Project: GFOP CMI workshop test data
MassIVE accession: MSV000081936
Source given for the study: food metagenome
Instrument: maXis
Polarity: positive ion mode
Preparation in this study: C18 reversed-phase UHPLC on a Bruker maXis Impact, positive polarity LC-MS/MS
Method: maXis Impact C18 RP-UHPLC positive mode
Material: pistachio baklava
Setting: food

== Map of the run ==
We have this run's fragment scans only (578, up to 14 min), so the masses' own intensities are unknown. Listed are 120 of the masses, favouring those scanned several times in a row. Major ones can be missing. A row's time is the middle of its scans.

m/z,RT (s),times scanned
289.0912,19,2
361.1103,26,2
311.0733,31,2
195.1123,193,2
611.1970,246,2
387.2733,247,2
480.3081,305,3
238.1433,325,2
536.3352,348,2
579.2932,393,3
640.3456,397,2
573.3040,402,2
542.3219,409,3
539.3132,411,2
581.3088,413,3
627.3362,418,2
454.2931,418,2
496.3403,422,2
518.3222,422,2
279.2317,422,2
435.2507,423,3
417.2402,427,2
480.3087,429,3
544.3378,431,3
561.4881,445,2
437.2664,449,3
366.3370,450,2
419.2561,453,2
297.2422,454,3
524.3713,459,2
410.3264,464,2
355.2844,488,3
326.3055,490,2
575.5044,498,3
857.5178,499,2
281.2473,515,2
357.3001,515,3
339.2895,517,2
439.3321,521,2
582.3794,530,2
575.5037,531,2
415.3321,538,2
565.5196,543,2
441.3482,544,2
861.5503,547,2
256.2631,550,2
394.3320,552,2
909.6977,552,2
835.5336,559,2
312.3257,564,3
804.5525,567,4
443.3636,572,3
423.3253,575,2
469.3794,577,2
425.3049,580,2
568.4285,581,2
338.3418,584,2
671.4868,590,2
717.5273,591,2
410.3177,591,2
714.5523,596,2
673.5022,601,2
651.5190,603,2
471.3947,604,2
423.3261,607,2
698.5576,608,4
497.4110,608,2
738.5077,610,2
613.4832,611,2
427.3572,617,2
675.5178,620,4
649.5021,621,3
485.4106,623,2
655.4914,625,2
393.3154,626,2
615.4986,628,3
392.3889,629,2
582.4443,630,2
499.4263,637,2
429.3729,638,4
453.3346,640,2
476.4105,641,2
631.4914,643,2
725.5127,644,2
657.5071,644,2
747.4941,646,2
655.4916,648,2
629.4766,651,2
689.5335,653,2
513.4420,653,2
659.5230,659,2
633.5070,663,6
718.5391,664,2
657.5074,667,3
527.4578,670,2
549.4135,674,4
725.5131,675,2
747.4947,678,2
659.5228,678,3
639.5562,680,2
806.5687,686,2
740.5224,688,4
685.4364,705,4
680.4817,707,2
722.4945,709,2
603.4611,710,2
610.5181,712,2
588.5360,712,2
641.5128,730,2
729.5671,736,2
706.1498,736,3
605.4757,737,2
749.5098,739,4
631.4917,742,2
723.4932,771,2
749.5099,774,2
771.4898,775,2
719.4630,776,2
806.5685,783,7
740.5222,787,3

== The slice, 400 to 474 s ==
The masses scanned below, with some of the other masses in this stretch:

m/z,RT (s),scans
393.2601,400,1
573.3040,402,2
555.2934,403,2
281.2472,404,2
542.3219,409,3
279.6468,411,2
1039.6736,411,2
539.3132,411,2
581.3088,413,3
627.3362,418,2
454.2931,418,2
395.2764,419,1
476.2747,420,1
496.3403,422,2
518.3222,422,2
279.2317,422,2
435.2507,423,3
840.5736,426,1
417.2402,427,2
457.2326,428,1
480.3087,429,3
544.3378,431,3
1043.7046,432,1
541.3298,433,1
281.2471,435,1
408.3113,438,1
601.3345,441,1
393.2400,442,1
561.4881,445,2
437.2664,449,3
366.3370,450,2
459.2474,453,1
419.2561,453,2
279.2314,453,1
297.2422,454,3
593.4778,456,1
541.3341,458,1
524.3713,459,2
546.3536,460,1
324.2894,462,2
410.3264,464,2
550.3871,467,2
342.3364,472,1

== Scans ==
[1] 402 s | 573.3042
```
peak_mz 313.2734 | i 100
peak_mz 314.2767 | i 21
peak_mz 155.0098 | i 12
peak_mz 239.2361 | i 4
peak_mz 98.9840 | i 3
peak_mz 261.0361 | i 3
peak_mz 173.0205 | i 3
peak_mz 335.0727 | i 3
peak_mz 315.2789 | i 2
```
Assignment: Probably LPI 16:0, C25H49O12P, as [M+H]+.
Peak assignments:
  155.0098: C3H8O5P+
  313.2734: C19H37O3+

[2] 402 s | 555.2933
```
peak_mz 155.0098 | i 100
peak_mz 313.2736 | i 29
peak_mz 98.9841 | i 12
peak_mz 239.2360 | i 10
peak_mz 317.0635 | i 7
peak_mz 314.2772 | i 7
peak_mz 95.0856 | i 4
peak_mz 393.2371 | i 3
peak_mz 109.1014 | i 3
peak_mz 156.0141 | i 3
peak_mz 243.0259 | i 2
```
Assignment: Probably LPI 16:0, C25H49O12P, as [M+H-H2O]+.
Peak assignments:
  95.0856: C7H11+
  98.9841: H4O4P+
  155.0098: C3H8O5P+
  239.2360: C16H31O+
  313.2736: C19H37O3+
  317.0635: C9H18O10P+

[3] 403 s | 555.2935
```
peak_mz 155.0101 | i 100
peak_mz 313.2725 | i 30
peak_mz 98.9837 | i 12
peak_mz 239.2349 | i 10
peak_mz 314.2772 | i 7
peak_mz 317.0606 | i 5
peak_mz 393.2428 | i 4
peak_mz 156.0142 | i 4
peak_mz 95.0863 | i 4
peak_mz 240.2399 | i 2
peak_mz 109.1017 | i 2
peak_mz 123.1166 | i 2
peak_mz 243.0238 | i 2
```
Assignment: Probably LPI 16:0, C25H49O12P, as [M+H-H2O]+.
Peak assignments:
  98.9837: H4O4P+
  155.0101: C3H8O5P+
  313.2725: C19H37O3+

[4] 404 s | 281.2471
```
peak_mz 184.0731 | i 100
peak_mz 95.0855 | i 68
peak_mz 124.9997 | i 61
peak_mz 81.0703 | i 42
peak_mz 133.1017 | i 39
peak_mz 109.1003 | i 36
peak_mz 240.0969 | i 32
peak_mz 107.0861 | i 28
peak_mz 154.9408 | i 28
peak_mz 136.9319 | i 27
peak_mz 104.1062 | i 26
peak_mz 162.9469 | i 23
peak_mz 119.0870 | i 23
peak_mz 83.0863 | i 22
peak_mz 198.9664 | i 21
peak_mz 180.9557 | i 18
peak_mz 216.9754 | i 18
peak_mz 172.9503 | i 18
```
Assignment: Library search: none. No formula scored well. Fragments with one fitting formula: 109.1003 C8H13+, 107.0861 C8H11+, 95.0855 C7H11+, 81.0703 C6H9+.

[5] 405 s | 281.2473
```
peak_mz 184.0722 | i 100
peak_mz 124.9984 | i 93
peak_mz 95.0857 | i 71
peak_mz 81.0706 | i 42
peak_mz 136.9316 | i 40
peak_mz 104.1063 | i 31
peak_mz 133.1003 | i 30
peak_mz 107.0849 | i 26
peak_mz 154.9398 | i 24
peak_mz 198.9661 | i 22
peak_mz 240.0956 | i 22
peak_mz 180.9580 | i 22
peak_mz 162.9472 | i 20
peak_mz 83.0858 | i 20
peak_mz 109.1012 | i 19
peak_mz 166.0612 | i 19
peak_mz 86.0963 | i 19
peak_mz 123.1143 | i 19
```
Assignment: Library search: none. No formula scored well. Fragments with one fitting formula: 109.1012 C8H13+, 107.0849 C8H11+, 95.0857 C7H11+, 83.0858 C6H11+, 81.0706 C6H9+.

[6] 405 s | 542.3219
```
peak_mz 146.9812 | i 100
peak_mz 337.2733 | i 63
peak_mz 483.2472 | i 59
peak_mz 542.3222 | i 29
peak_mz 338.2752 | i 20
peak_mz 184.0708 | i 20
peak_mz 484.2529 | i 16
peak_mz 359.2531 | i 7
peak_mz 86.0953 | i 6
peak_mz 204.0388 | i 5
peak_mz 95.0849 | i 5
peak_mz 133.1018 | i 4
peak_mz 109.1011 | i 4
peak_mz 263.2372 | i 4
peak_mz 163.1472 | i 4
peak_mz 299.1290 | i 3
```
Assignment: C26H50NNaO7P+; most likely C26H50NO7P as [M+Na]+. No structure assigned. Likely class: Glycerophospholipids.
Peak assignments:
  86.0953: C5H12N+
  95.0849: C7H11+
  133.1018: C10H13+
  146.9812: C2H5NaO4P+
  204.0388: C5H12NNaO4P+
  337.2733: C21H37O3+
  359.2531: C21H36NaO3+
  483.2472: C23H41NaO7P+ (C3H9N lost)
  542.3222: C26H50NNaO7P+ (precursor)

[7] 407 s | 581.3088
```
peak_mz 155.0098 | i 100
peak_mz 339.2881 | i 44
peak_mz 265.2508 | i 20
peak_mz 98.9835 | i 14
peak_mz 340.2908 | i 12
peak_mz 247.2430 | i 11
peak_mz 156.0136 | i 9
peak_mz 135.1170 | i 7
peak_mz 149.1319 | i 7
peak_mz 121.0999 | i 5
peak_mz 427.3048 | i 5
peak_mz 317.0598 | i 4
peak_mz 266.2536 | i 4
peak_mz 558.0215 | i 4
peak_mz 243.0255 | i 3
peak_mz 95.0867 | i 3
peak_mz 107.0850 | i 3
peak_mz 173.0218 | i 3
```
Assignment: A weak lead: LPI 18:1, C27H51O12P, [M+H-H2O]+.
Peak assignments:
  98.9835: H4O4P+
  135.1170: C10H15+
  149.1319: C11H17+
  155.0098: C3H8O5P+
  265.2508: C18H33O+
  339.2881: C21H39O3+
  427.3048: C24H43O6+

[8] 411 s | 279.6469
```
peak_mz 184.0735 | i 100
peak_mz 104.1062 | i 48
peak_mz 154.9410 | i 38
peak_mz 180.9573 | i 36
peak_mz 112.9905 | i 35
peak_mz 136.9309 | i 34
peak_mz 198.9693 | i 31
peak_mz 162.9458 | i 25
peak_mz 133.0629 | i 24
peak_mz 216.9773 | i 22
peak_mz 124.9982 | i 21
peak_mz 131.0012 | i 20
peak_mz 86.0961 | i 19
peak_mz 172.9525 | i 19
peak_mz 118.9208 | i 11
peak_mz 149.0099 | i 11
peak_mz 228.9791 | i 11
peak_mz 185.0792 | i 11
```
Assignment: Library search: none. No formula scored well.

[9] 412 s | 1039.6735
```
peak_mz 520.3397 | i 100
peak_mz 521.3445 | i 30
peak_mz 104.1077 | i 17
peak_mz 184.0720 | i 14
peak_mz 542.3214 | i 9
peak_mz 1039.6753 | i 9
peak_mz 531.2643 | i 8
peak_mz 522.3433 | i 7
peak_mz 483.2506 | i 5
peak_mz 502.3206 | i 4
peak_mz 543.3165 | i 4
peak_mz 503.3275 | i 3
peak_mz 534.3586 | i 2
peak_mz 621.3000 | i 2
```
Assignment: Elutes with scan 6, and together they fit one molecule, C26H50NO7P, as [M+Na]+ there and [2M+H]+ here. The ion is then C52H101N2O14P2+.

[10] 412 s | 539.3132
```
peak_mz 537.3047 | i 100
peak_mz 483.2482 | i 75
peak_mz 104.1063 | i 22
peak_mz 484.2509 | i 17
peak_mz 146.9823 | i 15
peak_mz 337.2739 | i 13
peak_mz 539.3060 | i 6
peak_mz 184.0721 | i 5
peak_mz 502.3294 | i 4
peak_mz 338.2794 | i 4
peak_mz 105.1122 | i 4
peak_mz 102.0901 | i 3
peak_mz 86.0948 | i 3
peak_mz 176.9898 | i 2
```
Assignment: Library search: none. No formula scored well. Precursor loses C4H8 to 483.2482. Fragments with one fitting formula: 104.1063 C5H14NO+.

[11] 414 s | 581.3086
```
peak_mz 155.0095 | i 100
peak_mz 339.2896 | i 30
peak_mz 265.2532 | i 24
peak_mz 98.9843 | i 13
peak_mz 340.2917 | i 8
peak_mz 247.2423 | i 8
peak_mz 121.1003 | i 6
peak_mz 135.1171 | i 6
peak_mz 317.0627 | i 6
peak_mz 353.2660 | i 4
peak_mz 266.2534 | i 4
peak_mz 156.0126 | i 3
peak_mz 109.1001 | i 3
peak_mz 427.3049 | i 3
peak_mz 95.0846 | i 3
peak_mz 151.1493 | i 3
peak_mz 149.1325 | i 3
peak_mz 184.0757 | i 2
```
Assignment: A weak lead: LPI 18:1, C27H51O12P, [M+H-H2O]+.
Peak assignments:
  98.9843: H4O4P+
  121.1003: C9H13+
  135.1171: C10H15+
  155.0095: C3H8O5P+
  247.2423: C18H31+
  265.2532: C18H33O+
  317.0627: C9H18O10P+
  339.2896: C21H39O3+

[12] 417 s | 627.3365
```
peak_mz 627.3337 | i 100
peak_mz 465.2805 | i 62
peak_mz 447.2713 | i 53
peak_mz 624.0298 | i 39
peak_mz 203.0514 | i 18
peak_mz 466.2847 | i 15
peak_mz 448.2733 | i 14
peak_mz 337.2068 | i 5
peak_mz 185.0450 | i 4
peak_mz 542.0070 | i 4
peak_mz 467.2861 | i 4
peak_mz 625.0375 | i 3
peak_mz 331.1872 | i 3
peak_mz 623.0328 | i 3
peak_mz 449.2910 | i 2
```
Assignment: C30H52NaO12+; most likely C30H52O12 as [M+Na]+. No structure assigned.
Peak assignments:
  185.0450: C8H9O5+
  203.0514: C6H12NaO6+
  331.1872: C18H28NaO4+
  447.2713: C24H40NaO6+
  465.2805: C24H42NaO7+
  627.3337: C30H52NaO12+ (precursor)
Possible structures for C30H52O12 [M+Na]+ (probability):
  CCCCCC=CCC=CCCCCCCCC(=O)OCC1(OC2OC(CO)C(O)C(O)C2O)OC(CO)C(O)C1O: 0.18
  CCCCCC=CCC=CCCCCCCCC(=O)OC1C(O)C(CO)OC1(CO)OC1OC(CO)C(O)C(O)C1O: 0.09
  CCCCCC=CCC=CCCCCCCCC(=O)OCC1OC(OC2(CO)OC(CO)C(O)C2O)C(O)C(O)C1O: 0.09
  CCCCCC=CCC=CCCCCCCCC(=O)C1(O)C(O)C(CO)OC(OC2(CO)OC(CO)C(O)C2O)C1O: 0.04
  none of these: 0.60

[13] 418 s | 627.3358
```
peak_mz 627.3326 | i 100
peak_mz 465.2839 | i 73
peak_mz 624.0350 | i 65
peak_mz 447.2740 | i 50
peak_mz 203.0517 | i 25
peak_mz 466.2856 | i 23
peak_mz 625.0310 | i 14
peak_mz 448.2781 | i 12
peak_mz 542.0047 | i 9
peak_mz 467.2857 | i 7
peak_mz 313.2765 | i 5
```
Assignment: C30H52NaO12+; most likely C30H52O12 as [M+Na]+. No structure assigned.

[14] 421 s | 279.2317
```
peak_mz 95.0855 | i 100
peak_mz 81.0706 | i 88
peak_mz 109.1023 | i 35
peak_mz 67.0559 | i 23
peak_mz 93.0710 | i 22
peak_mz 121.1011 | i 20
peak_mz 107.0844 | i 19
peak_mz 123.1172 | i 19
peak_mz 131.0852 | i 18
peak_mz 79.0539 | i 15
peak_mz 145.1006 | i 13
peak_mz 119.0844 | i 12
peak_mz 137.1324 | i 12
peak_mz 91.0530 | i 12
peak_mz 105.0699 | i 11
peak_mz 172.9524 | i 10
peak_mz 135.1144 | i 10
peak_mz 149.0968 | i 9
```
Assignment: Ion formula C18H31O2+; adduct and structure open. Likely class: Fatty Acyls. This scan alone may not settle the call.
Peak assignments:
  79.0539: C6H7+
  81.0706: C6H9+
  95.0855: C7H11+
  105.0699: C8H9+
  107.0844: C8H11+
  119.0844: C9H11+
  121.1011: C9H13+
  123.1172: C9H15+
  131.0852: C10H11+
  137.1324: C10H17+
  145.1006: C11H13+
  149.0968: C10H13O+

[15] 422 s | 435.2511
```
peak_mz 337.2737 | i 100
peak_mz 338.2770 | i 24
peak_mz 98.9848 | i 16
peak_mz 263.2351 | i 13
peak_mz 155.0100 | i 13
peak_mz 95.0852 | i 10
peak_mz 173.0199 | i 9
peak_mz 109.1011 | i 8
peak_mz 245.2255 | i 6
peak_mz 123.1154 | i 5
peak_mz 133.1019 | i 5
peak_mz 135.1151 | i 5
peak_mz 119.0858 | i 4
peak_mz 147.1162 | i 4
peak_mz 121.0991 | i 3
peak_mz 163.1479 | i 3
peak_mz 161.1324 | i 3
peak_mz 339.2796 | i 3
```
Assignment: A weak lead: LPA 18:2, C21H39O7P, [M+H]+.
Peak assignments:
  95.0852: C7H11+
  98.9848: H4O4P+
  109.1011: C8H13+
  119.0858: C9H11+
  133.1019: C10H13+
  155.0100: C3H8O5P+
  173.0199: C3H10O6P+
  245.2255: C18H29+
  263.2351: C18H31O+
  337.2737: C21H37O3+ (H3PO4 lost)

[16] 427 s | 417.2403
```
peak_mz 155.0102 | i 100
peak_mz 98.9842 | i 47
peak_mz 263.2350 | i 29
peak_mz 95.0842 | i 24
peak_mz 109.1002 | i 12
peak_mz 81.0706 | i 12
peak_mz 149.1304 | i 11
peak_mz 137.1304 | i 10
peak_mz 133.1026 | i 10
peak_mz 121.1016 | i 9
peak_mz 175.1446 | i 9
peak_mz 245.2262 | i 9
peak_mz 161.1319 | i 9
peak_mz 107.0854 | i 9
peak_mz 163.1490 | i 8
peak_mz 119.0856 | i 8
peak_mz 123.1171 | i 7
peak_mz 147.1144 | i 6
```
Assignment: Comes out with scan 15, and together they fit one molecule, C21H39O7P, as [M+H]+ there and [M+H-H2O]+ here. So this ion is probably C21H38O6P+.
Peak assignments:
  81.0706: C6H9+
  98.9842: H4O4P+
  107.0854: C8H11+
  109.1002: C8H13+
  119.0856: C9H11+
  121.1016: C9H13+
  123.1171: C9H15+
  155.0102: C3H8O5P+
  161.1319: C12H17+
  245.2262: C18H29+
  263.2350: C18H31O+
Possible structures for C21H37O6P [M+H]+ (probability):
  CPA(18:2(9Z,12Z)/0:0), CCCCCC=CCC=CCCCCCCCC(=O)OCC1COP(=O)(O)O1: 0.43
  none of these: 0.57

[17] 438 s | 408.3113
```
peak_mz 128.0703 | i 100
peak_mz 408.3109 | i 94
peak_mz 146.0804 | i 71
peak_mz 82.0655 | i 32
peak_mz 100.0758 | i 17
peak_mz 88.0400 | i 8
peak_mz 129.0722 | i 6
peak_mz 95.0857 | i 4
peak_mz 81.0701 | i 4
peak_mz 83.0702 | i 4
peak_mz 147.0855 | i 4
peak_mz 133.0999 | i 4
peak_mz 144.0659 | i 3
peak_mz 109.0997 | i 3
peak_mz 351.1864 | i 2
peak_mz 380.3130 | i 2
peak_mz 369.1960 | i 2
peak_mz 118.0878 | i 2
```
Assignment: C24H42NO4+; most likely C24H41NO4 as [M+H]+. No structure assigned. Likely class: Carboxylic acids and derivatives.
Peak assignments:
  81.0701: C6H9+
  82.0655: C5H8N+
  88.0400: C3H6NO2+
  95.0857: C7H11+
  100.0758: C5H10NO+
  128.0703: C6H10NO2+
  146.0804: C6H12NO3+
  408.3109: C24H42NO4+ (precursor)
Possible structures for C24H41NO4 [M+H]+ (probability):
  CCCCCC=CCC=CCCCCCCCC(=O)OC1CC(C(=O)O)N(C)C1 (in silico): 0.12
  none of these: 0.88

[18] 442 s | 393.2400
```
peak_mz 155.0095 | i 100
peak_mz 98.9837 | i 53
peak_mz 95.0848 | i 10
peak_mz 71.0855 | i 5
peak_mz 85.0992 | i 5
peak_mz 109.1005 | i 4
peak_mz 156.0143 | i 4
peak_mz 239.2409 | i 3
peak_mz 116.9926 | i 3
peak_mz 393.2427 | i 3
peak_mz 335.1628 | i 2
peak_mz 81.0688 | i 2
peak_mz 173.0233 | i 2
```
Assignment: Ion formula C19H38O6P+; adduct and structure open. Likely class: Glycerophospholipids.
Peak assignments:
  71.0855: C5H11+
  95.0848: C7H11+
  98.9837: H4O4P+
  109.1005: C8H13+
  155.0095: C3H8O5P+
  393.2427: C19H38O6P+ (precursor)

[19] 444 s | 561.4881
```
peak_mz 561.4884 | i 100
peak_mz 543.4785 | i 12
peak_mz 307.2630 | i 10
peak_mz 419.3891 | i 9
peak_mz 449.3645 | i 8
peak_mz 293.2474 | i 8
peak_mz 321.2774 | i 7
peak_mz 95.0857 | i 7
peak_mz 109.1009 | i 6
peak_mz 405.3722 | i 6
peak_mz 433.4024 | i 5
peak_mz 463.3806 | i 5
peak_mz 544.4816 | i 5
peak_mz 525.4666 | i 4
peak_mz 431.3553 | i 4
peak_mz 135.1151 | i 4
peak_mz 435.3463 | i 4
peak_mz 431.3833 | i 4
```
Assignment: Ion formula C36H65O4+; adduct and structure open.
Peak assignments:
  95.0857: C7H11+
  109.1009: C8H13+
  293.2474: C19H33O2+
  307.2630: C20H35O2+
  321.2774: C21H37O2+
  405.3722: C27H49O2+
  419.3891: C28H51O2+
  433.4024: C29H53O2+
  435.3463: C27H47O4+
  525.4666: C36H61O2+ (2 H2O lost)
  543.4785: C36H63O3+ (H2O lost)
  561.4884: C36H65O4+ (precursor)

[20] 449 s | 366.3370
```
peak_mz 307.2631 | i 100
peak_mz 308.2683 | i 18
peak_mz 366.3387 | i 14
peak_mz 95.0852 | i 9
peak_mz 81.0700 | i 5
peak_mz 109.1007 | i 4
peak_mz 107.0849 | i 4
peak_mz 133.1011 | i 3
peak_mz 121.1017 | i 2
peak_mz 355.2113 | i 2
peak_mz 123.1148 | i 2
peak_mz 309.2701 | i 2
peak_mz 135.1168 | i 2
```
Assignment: C23H44NO2+; most likely C23H44NO2 as [M]+. No structure assigned.
Peak assignments:
  81.0700: C6H9+
  95.0852: C7H11+
  307.2631: C20H35O2+ (C3H9N lost)
  366.3387: C23H44NO2+ (precursor)

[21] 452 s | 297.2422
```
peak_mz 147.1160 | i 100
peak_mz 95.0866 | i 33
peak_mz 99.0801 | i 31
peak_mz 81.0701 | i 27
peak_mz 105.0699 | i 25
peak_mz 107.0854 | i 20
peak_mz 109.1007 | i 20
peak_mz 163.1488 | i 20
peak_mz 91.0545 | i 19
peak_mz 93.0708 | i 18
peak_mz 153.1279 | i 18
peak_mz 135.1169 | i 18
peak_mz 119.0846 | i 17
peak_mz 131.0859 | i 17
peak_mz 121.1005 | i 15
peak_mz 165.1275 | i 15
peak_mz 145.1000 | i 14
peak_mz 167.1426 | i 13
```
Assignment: Ion formula C18H33O3+; adduct and structure open.
Peak assignments:
  81.0701: C6H9+
  91.0545: C7H7+
  99.0801: C6H11O+
  105.0699: C8H9+
  107.0854: C8H11+
  109.1007: C8H13+
  119.0846: C9H11+
  121.1005: C9H13+
  131.0859: C10H11+
  135.1169: C10H15+
  145.1000: C11H13+
  147.1160: C11H15+
  153.1279: C10H17O+
  163.1488: C12H19+
  165.1275: C11H17O+
  167.1426: C11H19O+

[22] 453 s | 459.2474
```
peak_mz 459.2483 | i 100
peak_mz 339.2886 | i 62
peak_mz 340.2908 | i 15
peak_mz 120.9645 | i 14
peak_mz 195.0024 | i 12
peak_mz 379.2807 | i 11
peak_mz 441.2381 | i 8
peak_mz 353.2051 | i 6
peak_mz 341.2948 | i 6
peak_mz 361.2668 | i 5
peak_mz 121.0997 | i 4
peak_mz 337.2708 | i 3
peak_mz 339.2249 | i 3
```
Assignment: Ion formula C21H41NaO7P+; adduct and structure open.

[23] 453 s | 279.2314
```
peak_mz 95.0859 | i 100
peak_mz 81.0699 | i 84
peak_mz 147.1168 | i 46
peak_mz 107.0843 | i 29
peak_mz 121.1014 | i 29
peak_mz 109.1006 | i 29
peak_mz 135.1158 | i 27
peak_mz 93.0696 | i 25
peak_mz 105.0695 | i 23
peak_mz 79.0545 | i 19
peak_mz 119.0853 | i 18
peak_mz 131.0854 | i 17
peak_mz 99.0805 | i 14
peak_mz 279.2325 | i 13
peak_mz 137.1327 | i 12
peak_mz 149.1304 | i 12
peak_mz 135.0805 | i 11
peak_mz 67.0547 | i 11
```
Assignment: Ion formula C18H31O2+; adduct and structure open. Likely class: Fatty Acyls.
Peak assignments:
  67.0547: C5H7+
  79.0545: C6H7+
  81.0699: C6H9+
  93.0696: C7H9+
  95.0859: C7H11+
  99.0805: C6H11O+
  105.0695: C8H9+
  107.0843: C8H11+
  109.1006: C8H13+
  119.0853: C9H11+
  121.1014: C9H13+
  131.0854: C10H11+
  135.0805: C9H11O+
  135.1158: C10H15+
  137.1327: C10H17+
  147.1168: C11H15+
  279.2325: C18H31O2+ (precursor)

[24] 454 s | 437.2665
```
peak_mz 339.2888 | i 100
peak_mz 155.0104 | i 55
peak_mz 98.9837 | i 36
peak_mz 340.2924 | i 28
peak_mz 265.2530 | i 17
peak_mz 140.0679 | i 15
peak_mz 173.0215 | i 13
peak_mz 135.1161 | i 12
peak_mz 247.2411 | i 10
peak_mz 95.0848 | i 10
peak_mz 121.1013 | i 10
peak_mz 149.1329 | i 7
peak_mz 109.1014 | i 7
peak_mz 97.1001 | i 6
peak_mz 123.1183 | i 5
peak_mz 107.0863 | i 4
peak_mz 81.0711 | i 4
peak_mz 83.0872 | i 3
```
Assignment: Lipid LPA 18:1 (C21H41O7P, [M+H]+), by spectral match. The chain is known only by its carbons and double bonds. Compound class: lysophosphatidic acid.
Peak assignments:
  95.0848: C7H11+
  97.1001: C7H13+
  98.9837: H4O4P+
  109.1014: C8H13+
  121.1013: C9H13+
  135.1161: C10H15+
  149.1329: C11H17+
  155.0104: C3H8O5P+
  173.0215: C3H10O6P+
  247.2411: C18H31+
  265.2530: C18H33O+
  339.2888: C21H39O3+ (H3PO4 lost)

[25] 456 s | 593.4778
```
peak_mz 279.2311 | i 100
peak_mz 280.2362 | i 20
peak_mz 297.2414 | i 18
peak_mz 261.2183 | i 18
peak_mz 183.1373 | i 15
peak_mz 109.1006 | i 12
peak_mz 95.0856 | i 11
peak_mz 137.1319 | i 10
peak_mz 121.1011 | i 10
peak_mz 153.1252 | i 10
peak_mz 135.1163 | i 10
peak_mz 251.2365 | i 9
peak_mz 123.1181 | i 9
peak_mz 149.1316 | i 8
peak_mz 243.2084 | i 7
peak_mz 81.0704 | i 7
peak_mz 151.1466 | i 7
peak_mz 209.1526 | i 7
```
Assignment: Ion formula C36H65O6+; adduct and structure open. Likely class: Fatty Acyls.
Peak assignments:
  81.0704: C6H9+
  95.0856: C7H11+
  109.1006: C8H13+
  121.1011: C9H13+
  135.1163: C10H15+
  137.1319: C10H17+
  149.1316: C11H17+
  183.1373: C11H19O2+
  209.1526: C13H21O2+
  251.2365: C17H31O+
  279.2311: C18H31O2+
  297.2414: C18H33O3+

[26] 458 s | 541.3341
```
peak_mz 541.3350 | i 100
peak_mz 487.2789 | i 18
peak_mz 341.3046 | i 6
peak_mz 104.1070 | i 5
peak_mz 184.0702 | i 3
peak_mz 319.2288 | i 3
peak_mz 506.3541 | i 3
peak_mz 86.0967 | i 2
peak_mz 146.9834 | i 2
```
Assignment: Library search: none. No formula scored well. Fragments with one fitting formula: 104.1070 C5H14NO+, 86.0967 C5H12N+.

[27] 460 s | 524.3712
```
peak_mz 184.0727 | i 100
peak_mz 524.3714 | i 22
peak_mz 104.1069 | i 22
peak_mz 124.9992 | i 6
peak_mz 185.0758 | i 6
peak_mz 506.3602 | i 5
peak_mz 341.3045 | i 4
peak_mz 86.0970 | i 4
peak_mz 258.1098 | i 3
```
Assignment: Lipid: LPC 18:0 (C26H54NO7P, [M+H]+). Branching and the place of the chain on the backbone are not determined.
Peak assignments:
  104.1069: C5H14NO+
  124.9992: C2H6O4P+
  184.0727: C5H15NO4P+
  341.3045: C21H41O3+
  506.3602: C26H53NO6P+ (H2O lost)
  524.3714: C26H55NO7P+ (precursor)

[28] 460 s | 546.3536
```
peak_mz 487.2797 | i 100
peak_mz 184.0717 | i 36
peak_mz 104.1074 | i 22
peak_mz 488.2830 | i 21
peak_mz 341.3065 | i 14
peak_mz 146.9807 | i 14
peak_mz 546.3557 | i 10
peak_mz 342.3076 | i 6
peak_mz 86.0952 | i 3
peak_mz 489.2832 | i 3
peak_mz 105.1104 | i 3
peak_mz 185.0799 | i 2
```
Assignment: Elutes with scan 27, and the two masses fit one molecule, C26H54NO7P, as [M+H]+ there and [M+Na]+ here. Level 3: C26H54NO7P | [M+Na]+ | LPC 18:0 or isomer. Belongs to lysophosphatidylcholine.
Peak assignments:
  104.1074: C5H14NO+
  146.9807: C2H5NaO4P+
  341.3065: C24H39N+•
  487.2797: C23H45NaO7P+ (C3H9N lost)
  546.3557: C26H54NNaO7P+ (precursor)

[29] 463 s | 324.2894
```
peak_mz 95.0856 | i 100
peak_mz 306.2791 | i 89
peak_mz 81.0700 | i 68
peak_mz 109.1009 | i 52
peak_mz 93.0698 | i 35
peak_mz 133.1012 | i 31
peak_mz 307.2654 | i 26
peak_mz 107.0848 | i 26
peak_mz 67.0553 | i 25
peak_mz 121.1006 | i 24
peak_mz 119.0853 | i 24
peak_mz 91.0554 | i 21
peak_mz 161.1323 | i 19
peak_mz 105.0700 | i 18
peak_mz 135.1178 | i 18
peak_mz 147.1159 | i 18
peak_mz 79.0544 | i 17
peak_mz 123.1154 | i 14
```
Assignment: Ion formula C20H38NO2+; adduct and structure open.
Peak assignments:
  79.0544: C6H7+
  81.0700: C6H9+
  93.0698: C7H9+
  95.0856: C7H11+
  105.0700: C8H9+
  107.0848: C8H11+
  109.1009: C8H13+
  119.0853: C9H11+
  121.1006: C9H13+
  133.1012: C10H13+
  147.1159: C11H15+
  161.1323: C12H17+
  306.2791: C20H36NO+ (H2O lost)

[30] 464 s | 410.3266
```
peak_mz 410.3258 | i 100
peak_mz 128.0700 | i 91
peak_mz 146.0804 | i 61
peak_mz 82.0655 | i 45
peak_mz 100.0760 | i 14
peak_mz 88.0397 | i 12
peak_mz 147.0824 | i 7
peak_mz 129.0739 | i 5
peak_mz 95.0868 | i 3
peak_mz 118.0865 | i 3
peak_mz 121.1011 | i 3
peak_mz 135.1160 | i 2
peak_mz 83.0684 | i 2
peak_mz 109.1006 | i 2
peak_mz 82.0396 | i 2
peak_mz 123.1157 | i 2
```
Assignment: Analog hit: FA 18:1 amide of aminoadipate | [M+H]+ | delta -15.9949 | -O. Formula C24H43NO4, [M+H]+. Most simply one oxygen fewer (a deoxy form), position undetermined.
Peak assignments:
  82.0655: C5H8N+
  100.0760: C5H10NO+
  109.1006: C8H13+
  121.1011: C9H13+
  128.0700: C6H10NO2+
  135.1160: C10H15+
  146.0804: C6H12NO3+
  410.3258: C24H44NO4+ (precursor)

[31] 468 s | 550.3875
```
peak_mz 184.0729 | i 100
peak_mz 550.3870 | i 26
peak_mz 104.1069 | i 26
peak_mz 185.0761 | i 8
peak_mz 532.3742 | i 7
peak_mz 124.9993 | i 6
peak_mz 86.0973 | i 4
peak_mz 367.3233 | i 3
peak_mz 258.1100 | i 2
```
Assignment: lysophosphatidylcholine; LPC 20:1; C28H56NO7P; [M+H]+. Double-bond position and branching are not determined.
Peak assignments:
  104.1069: C5H14NO+
  124.9993: C2H6O4P+
  184.0729: C5H15NO4P+
  532.3742: C28H55NO6P+ (H2O lost)
  550.3870: C28H57NO7P+ (precursor)

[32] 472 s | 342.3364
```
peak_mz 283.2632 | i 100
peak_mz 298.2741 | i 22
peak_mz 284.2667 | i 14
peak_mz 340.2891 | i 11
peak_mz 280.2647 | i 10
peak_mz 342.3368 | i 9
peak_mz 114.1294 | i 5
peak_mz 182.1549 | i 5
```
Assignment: Ion formula C21H44NO2+; adduct and structure open.
Peak assignments:
  283.2632: C18H35O2+ (C3H9N lost)
  298.2741: C18H36NO2+ (C3H8 lost)
  342.3368: C21H44NO2+ (precursor)
Possible structures for C21H44NO2 [M]+ (probability):
  hexadecanoylcholine, CCCCCCCCCCCCCCCC(=O)OCC[N+](C)(C)C: 0.16
  none of these: 0.84

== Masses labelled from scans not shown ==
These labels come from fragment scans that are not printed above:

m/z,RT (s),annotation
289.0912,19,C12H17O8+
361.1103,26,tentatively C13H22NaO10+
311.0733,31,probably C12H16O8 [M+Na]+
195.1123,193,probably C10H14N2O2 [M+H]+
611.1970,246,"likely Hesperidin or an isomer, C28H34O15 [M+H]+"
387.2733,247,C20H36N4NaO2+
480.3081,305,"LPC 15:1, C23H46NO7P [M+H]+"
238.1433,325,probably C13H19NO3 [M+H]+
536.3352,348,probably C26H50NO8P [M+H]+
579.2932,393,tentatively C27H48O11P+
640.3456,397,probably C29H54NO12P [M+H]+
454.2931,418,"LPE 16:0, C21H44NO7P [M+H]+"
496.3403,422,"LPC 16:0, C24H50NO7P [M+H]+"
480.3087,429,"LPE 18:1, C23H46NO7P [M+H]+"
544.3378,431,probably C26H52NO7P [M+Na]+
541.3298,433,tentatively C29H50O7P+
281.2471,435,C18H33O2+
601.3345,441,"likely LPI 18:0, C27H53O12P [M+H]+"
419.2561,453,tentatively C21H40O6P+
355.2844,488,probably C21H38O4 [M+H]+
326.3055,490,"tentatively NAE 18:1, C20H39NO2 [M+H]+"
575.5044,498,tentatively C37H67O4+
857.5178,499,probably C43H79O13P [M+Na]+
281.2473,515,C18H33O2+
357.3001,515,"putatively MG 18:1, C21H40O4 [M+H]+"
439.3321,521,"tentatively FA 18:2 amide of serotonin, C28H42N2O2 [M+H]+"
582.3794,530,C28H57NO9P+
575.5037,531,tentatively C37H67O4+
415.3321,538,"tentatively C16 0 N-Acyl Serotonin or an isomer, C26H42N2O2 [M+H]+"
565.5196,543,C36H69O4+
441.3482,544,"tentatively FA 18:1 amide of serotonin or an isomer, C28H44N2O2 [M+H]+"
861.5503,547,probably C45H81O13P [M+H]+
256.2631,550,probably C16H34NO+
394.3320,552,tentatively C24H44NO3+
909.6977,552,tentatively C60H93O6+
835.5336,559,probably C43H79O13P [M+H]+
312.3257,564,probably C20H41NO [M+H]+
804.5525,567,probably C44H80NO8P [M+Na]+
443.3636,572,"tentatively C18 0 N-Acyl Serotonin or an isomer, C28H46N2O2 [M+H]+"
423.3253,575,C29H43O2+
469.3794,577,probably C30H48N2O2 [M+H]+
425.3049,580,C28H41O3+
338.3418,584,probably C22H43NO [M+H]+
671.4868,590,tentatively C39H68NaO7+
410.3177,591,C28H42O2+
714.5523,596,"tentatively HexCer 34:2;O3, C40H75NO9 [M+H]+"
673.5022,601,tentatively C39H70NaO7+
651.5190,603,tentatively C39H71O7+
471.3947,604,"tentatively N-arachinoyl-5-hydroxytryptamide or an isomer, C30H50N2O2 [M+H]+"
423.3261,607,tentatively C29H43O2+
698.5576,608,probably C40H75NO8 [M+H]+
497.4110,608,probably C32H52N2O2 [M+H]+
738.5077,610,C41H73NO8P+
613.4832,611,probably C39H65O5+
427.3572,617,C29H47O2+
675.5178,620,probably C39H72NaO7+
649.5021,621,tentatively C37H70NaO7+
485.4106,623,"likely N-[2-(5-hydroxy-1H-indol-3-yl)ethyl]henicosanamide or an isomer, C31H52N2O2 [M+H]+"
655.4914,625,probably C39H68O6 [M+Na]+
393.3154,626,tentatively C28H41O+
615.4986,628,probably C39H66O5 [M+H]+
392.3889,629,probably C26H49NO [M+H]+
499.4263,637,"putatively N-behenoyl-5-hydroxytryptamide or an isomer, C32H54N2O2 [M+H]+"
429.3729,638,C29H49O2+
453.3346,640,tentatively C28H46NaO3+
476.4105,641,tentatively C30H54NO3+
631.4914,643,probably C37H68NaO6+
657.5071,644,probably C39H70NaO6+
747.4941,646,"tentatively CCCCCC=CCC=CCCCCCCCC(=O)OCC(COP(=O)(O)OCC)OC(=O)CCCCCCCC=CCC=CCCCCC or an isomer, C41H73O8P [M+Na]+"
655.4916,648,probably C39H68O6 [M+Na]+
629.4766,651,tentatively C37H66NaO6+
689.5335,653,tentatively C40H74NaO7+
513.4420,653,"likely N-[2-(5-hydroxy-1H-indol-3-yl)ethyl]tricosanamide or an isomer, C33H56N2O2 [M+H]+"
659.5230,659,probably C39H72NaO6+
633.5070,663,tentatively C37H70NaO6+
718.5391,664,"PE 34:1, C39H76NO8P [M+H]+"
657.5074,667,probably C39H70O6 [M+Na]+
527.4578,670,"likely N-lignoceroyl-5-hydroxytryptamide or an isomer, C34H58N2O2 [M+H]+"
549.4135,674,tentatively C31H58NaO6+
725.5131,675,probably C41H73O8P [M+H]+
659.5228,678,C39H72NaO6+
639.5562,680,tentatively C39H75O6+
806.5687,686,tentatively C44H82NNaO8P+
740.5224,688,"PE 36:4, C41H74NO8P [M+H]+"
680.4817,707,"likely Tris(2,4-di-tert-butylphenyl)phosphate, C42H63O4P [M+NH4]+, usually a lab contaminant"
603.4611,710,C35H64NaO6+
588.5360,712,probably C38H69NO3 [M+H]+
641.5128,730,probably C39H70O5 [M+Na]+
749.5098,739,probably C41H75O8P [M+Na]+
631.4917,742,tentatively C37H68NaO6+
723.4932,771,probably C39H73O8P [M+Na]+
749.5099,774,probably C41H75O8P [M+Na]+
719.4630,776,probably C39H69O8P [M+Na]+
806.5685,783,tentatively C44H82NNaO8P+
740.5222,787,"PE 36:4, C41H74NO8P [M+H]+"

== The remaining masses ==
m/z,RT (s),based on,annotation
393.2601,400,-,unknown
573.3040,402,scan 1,"likely LPI 16:0, C25H49O12P [M+H]+"
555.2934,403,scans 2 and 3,"likely LPI 16:0, C25H49O12P [M+H-H2O]+"
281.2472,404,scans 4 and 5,unknown
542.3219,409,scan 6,probably C26H50NO7P [M+Na]+
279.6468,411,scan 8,unknown
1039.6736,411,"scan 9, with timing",probably [2M+H]+ of the molecule that gives 542.3219 (C26H50NO7P)
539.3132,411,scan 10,unknown
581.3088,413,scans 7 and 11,"tentatively LPI 18:1, C27H51O12P [M+H-H2O]+"
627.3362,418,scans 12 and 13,probably C30H52O12 [M+Na]+
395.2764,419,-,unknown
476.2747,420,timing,probably [M+Na]+ of the molecule that gives 454.2931 (LPE 16:0)
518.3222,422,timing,probably [M+Na]+ of the molecule that gives 496.3403 (LPC 16:0)
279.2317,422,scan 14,probably C18H31O2+
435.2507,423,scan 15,"tentatively LPA 18:2, C21H39O7P [M+H]+"
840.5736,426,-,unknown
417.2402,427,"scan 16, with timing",probably [M+H-H2O]+ of the molecule that gives 435.2507 (tentatively LPA 18:2)
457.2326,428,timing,probably [M+Na]+ of the molecule that gives 435.2507 (tentatively LPA 18:2)
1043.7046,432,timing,probably [2M+H]+ of the molecule that gives 544.3378 (C26H52NO7P)
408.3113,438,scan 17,probably C24H41NO4 [M+H]+
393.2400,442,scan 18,C19H38O6P+
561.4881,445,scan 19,C36H65O4+
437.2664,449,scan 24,"putatively LPA 18:1, C21H41O7P [M+H]+"
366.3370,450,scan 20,probably C23H44NO2 [M]+
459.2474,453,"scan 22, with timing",probably [M+Na]+ of the molecule that gives 437.2664 (putatively LPA 18:1)
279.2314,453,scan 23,C18H31O2+
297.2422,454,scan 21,C18H33O3+
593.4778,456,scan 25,C36H65O6+
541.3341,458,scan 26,unknown
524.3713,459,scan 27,"LPC 18:0, C26H54NO7P [M+H]+"
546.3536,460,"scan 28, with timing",probably [M+Na]+ of the molecule that gives 524.3713 (LPC 18:0)
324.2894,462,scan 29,C20H38NO2+
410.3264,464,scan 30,probably C24H43NO4 [M+H]+
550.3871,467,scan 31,"LPC 20:1, C28H56NO7P [M+H]+"
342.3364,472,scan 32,C21H44NO2+
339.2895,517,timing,probably [M+H-H2O]+ of the molecule that gives 357.3001 (putatively MG 18:1)
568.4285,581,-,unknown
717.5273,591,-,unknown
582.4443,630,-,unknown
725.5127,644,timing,probably [M+H]+ of the molecule that gives 747.4941 (C41H73O8P)
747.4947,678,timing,probably [M+Na]+ of the molecule that gives 725.5131 (C41H73O8P)
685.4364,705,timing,"probably [M+Na]+ of the molecule that gives 680.4817 (likely Tris(2,4-di-tert-butylphenyl)phosphate), usually a lab contaminant"
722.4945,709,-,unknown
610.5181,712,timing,probably [M+Na]+ of the molecule that gives 588.5360 (C38H69NO3)
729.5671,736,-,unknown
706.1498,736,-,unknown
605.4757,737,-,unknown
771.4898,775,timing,probably [M+2Na-H]+ of the molecule that gives 749.5099 (C41H75O8P)

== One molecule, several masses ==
- At 409 s, 2 masses probably come from one molecule, C26H50NO7P: 542.3219 [M+Na]+ and 1039.6736 [2M+H]+.
- At 418 s, 2 masses probably come from one molecule, LPE 16:0 (C21H44NO7P): 454.2931 [M+H]+ and 476.2747 [M+Na]+.
- At 422 s, 2 masses probably come from one molecule, LPC 16:0 (C24H50NO7P): 496.3403 [M+H]+ and 518.3222 [M+Na]+.
- At 423 s, 3 masses probably come from one molecule, tentatively LPA 18:2 (C21H39O7P): 435.2507 [M+H]+, 457.2326 [M+Na]+ and 417.2402 [M+H-H2O]+.
- At 431 s, 2 masses probably come from one molecule, C26H52NO7P: 544.3378 [M+Na]+ and 1043.7046 [2M+H]+.
- At 449 s, 2 masses probably come from one molecule, putatively LPA 18:1 (C21H41O7P): 437.2664 [M+H]+ and 459.2474 [M+Na]+.
- At 459 s, 2 masses probably come from one molecule, LPC 18:0 (C26H54NO7P): 524.3713 [M+H]+ and 546.3536 [M+Na]+.
- At 515 s, 2 masses probably come from one molecule, putatively MG 18:1 (C21H40O4): 357.3001 [M+H]+ and 339.2895 [M+H-H2O]+.
- At 646 s, 2 masses probably come from one molecule, tentatively CCCCCC=CCC=CCCCCCCCC(=O)OCC(COP(=O)(O)OCC)OC(=O)CCCCCCCC=CCC=CCCCCC or an isomer (C41H73O8P): 747.4941 [M+Na]+ and 725.5127 [M+H]+.
- At 675 s, 2 masses probably come from one molecule, C41H73O8P: 725.5131 [M+H]+ and 747.4947 [M+Na]+.
- At 707 s, 2 masses probably come from one molecule, likely Tris(2,4-di-tert-butylphenyl)phosphate (C42H63O4P), usually a lab contaminant: 680.4817 [M+NH4]+ and 685.4364 [M+Na]+.
- At 712 s, 2 masses probably come from one molecule, C38H69NO3: 588.5360 [M+H]+ and 610.5181 [M+Na]+.
- At 774 s, 2 masses probably come from one molecule, C41H75O8P: 749.5099 [M+Na]+ and 771.4898 [M+2Na-H]+.